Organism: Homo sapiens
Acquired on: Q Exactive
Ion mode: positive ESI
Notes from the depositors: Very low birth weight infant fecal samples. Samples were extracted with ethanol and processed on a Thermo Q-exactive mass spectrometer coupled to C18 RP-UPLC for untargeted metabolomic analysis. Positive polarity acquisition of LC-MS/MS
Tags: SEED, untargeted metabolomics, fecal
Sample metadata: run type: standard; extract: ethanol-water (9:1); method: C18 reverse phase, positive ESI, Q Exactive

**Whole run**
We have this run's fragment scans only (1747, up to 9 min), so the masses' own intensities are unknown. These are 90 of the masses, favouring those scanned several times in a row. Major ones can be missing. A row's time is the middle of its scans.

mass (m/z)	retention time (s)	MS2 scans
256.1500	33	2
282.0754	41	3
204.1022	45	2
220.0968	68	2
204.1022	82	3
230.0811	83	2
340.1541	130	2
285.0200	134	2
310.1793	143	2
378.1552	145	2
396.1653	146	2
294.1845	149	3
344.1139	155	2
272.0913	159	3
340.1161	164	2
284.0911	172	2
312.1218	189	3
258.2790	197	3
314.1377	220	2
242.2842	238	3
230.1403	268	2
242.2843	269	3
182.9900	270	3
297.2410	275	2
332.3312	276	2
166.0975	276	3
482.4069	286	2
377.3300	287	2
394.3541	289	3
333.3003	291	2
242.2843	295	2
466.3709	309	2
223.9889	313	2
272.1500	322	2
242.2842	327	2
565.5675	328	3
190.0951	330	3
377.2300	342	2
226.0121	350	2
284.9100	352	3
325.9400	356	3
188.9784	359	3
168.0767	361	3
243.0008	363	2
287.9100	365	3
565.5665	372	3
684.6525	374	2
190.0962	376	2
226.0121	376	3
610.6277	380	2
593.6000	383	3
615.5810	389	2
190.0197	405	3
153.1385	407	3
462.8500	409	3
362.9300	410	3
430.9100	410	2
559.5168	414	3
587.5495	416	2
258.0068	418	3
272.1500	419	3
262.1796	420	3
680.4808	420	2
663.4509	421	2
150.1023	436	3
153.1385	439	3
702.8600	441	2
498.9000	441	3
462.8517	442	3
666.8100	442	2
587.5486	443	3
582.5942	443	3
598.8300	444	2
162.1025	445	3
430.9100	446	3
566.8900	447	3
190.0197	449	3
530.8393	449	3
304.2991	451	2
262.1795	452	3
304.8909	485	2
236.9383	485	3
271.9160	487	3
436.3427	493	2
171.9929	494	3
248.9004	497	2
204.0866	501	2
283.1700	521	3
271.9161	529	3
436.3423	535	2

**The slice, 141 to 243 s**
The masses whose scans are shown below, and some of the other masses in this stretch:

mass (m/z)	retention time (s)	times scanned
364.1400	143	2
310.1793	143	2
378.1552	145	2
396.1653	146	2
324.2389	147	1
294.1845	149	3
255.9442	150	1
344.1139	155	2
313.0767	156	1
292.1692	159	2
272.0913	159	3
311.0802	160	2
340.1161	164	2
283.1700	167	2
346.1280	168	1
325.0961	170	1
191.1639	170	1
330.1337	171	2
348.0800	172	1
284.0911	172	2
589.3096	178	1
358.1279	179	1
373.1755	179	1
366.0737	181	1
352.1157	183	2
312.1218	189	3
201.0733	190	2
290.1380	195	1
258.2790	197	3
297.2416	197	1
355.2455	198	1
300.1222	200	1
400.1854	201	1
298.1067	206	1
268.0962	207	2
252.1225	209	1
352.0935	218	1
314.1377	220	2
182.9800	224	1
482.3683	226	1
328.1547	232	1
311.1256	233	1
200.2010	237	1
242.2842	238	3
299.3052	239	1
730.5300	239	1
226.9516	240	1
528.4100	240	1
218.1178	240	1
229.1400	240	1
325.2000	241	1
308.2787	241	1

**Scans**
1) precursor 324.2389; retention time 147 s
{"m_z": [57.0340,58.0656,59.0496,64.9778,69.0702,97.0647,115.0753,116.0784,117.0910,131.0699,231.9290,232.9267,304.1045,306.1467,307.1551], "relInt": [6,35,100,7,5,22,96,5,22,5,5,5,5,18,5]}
Ion formula probably C15H34NO6+. (p = 0.82) Likely class: Organooxygen compounds.

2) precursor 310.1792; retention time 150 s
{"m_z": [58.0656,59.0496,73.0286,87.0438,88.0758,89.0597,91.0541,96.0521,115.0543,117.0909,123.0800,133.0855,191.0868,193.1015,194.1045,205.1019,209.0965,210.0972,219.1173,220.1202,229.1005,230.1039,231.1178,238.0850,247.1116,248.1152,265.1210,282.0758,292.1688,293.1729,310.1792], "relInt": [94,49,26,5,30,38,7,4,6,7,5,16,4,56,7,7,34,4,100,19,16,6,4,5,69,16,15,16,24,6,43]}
Assigned product ions: 219.1173 C17H15+, 58.0656 C3H8N+. Ion formula probably C20H24NO2+. (p = 0.80)

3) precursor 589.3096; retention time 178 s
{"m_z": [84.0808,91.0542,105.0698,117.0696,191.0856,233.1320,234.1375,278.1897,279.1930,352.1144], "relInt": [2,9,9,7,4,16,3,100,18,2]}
Low-mass fragments fit 117.0696 C9H9+, 105.0698 C8H9+, 91.0542 C7H7+.

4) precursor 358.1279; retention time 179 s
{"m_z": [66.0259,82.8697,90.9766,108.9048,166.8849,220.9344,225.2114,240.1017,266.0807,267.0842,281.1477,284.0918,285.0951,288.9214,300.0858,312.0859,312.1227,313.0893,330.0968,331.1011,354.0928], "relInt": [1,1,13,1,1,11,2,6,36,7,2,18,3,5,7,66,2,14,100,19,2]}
Fragment formulas: 330.0968 C17H16NO6+, 312.0859 C17H14NO5+, 266.0807 C16H12NO3+. Likely formula C19H19NO6 ([M+H]+, ion C19H20NO6+). (p = 0.87).
Chance of each structure for C19H19NO6 [M+H]+: CCOC(=O)c1cn2c(cc1=O)-c1cc3c(cc1CC2)OCC(O)CO3 (0.10); other (0.90)

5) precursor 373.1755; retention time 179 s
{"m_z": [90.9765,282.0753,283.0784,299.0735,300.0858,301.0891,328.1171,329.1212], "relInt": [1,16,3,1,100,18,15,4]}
Candidate ion formulas, none certain: C20H25N2O5+, score 0.34. Neutral losses: C2H7N to 328.1171.

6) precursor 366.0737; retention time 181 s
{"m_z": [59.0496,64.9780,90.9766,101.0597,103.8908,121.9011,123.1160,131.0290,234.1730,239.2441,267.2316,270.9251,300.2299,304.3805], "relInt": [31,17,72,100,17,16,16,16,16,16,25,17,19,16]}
Ion formula C18H17KNO5+; adduct and structure open. This ion alone may not settle the call.

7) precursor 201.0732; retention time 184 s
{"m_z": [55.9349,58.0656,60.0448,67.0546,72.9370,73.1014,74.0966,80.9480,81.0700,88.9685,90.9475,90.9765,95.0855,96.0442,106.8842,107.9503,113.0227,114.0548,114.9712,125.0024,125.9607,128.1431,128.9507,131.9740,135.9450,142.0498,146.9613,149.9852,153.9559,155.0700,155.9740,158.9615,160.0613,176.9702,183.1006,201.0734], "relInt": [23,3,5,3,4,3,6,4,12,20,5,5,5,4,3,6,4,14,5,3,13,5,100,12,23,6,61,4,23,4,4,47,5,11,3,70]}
Likely inorganic or metal-containing ion. (p = 0.80)

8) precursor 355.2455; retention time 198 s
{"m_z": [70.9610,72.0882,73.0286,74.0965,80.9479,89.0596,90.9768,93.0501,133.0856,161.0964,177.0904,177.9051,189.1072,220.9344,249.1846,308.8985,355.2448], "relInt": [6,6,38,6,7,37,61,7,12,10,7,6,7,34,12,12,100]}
Ion formula C18H36NaO5+; adduct and structure open. This ion alone may not settle the call.

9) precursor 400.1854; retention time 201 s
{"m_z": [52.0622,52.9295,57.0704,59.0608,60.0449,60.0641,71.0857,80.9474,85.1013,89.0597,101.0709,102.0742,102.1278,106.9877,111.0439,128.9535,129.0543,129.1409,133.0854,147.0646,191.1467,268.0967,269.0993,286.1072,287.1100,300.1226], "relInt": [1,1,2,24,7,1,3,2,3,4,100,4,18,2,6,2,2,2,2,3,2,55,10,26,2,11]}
Candidate ion formulas, none certain: C21H26N3O5+, score 0.13. Low-mass fragments fit 102.1278 C6H16N+, 101.0709 C4H9N2O+, 60.0449 C2H6NO+, 59.0608 C2H7N2+.

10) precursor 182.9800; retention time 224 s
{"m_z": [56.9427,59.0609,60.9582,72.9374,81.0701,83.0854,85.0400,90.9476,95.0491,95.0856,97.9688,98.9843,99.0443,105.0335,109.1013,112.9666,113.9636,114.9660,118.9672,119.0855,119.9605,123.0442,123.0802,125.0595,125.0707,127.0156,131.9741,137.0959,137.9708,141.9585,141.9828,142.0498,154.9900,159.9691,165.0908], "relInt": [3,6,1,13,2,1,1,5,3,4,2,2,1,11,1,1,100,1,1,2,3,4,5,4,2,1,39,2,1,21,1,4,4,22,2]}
Likely inorganic or metal-containing ion. (p = 0.80)

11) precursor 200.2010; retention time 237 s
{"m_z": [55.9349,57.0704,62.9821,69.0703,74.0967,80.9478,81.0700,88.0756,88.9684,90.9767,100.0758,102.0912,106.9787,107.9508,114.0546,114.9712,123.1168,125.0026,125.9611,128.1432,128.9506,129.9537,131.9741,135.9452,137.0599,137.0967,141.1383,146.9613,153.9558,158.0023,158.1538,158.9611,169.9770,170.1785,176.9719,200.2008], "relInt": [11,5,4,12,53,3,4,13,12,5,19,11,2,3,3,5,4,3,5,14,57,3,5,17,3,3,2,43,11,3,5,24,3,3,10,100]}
Assigned ions: 128.1432 C8H18N+, 100.0758 C5H10NO+, 88.0756 C4H10NO+, 74.0967 C4H12N+. Likely formula C12H25NO ([M+H]+, ion C12H26NO+).

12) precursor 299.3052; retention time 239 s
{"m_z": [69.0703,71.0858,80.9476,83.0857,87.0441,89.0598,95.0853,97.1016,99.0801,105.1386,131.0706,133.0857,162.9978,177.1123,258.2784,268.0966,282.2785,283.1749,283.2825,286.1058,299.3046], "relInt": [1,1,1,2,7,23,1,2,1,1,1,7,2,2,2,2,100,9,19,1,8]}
Likely formula C18H38N2O ([M+H]+, ion C18H39N2O+). (p = 0.84).
Chance of each structure for C18H38N2O [M+H]+: N-(2-aminoethyl)hexadecanamide, CCCCCCCCCCCCCCCC(=O)NCCN (0.27); CCCCCCCCCCCCCCC(=O)NCCCN (in silico) (0.08); other (0.65)

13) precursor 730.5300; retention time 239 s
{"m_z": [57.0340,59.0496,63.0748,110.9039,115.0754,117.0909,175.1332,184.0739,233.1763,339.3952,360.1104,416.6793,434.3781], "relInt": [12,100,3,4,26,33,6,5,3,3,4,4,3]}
Assigned ions: 117.0909 C6H13O2+, 115.0754 C6H11O2+, 59.0496 C3H7O+. Ion formula probably C36H76NO13+. (p = 0.67).
Chance of each structure for C36H72O13 [M+NH4]+: CC(O)COC(C)COC(C)COC(C)COC(C)COC(C)COC(C)COC(C)COC(C)COC(C)COC(C)COCC1CO1 (in silico) (0.12); other (0.88)

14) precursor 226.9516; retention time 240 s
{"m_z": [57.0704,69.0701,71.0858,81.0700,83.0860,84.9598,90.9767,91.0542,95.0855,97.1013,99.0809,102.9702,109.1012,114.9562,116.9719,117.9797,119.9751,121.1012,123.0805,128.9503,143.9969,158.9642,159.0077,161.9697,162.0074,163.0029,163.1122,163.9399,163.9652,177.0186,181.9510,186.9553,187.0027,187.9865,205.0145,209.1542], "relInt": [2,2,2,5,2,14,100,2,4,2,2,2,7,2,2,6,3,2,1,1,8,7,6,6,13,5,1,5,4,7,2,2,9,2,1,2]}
Likely salt cluster ion. (p = 0.94)

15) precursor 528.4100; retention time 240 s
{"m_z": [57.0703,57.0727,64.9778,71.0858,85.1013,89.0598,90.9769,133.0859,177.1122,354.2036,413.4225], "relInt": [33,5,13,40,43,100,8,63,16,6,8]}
Assigned product ions: 177.1122 C8H17O4+, 133.0859 C6H13O3+, 89.0598 C4H9O2+, 85.1013 C6H13+, 71.0858 C5H11+, 57.0703 C4H9+. [M+NH4]+ of C26H54O9; a weak lead is CCCCCCCCCCOCCOCCOCCOCCOCCOCCOCCOCCO or something close to it. (p = 0.69) Likely class: Organooxygen compounds.

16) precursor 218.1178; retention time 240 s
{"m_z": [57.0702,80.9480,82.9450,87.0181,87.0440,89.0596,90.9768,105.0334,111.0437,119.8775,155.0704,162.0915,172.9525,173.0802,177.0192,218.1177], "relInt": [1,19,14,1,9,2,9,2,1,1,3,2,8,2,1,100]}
Low-mass fragments fit 87.0440 C4H7O2+, 57.0702 C4H9+.

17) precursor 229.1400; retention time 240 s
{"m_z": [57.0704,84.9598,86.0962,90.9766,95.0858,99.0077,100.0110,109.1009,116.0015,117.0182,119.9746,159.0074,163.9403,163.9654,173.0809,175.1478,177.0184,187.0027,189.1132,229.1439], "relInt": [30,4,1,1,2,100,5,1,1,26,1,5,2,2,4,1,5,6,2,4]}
Low-mass fragments fit 57.0704 C4H9+.

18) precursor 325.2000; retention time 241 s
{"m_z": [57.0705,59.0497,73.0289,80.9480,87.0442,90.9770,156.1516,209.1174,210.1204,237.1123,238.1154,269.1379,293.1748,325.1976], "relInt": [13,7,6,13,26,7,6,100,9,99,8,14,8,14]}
Likely formula C18H28O5 ([M+H]+, ion C18H29O5+). This scan alone may not settle the call. (p = 0.76)

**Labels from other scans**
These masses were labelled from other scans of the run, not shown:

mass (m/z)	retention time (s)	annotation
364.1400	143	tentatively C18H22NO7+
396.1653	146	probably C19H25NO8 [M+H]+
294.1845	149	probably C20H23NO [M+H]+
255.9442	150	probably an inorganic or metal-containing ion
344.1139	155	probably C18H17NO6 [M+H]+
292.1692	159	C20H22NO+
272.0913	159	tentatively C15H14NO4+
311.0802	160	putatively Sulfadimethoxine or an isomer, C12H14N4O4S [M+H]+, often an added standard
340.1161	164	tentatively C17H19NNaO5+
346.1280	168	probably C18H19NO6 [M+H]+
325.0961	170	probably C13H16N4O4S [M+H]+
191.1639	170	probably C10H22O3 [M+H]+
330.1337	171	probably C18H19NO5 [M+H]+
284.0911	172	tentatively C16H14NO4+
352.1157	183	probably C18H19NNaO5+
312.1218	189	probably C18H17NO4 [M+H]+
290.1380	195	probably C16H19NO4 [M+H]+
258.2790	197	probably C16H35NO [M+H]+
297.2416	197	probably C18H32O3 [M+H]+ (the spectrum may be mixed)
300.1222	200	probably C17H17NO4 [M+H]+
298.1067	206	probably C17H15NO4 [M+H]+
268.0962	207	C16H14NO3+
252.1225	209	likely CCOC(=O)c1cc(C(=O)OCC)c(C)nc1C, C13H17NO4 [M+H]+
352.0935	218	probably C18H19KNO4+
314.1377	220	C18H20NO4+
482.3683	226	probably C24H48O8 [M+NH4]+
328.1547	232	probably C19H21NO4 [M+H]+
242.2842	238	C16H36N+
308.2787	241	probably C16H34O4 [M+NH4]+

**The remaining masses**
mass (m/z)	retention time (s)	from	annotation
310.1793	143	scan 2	tentatively C20H24NO2+
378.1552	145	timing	probably [M+H-H2O]+ of the molecule that gives 396.1653 (C19H25NO8)
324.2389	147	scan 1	tentatively C15H34NO6+
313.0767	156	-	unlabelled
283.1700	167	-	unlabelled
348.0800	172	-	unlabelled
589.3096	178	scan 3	unlabelled
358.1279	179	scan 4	probably C19H19NO6 [M+H]+
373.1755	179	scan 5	unlabelled
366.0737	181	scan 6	probably C18H17KNO5+
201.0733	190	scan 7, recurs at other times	probably an inorganic or metal-containing ion (perhaps background, or a peak's tail)
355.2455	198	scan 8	probably C18H36NaO5+
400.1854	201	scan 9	unlabelled
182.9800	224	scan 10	probably an inorganic or metal-containing ion
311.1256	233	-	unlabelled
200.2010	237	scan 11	probably C12H25NO [M+H]+
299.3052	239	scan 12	probably C18H38N2O [M+H]+
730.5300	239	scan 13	tentatively C36H76NO13+
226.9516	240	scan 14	probably a salt cluster ion
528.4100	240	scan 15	tentatively CCCCCCCCCCOCCOCCOCCOCCOCCOCCOCCOCCO or an isomer, C26H54O9 [M+NH4]+, usually a lab contaminant
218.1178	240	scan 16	unlabelled
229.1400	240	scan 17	unlabelled
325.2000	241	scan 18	probably C18H28O5 [M+H]+

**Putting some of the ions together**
- At 146 s, 2 masses probably come from one molecule, C19H25NO8: 396.1653 [M+H]+ and 378.1552 [M+H-H2O]+.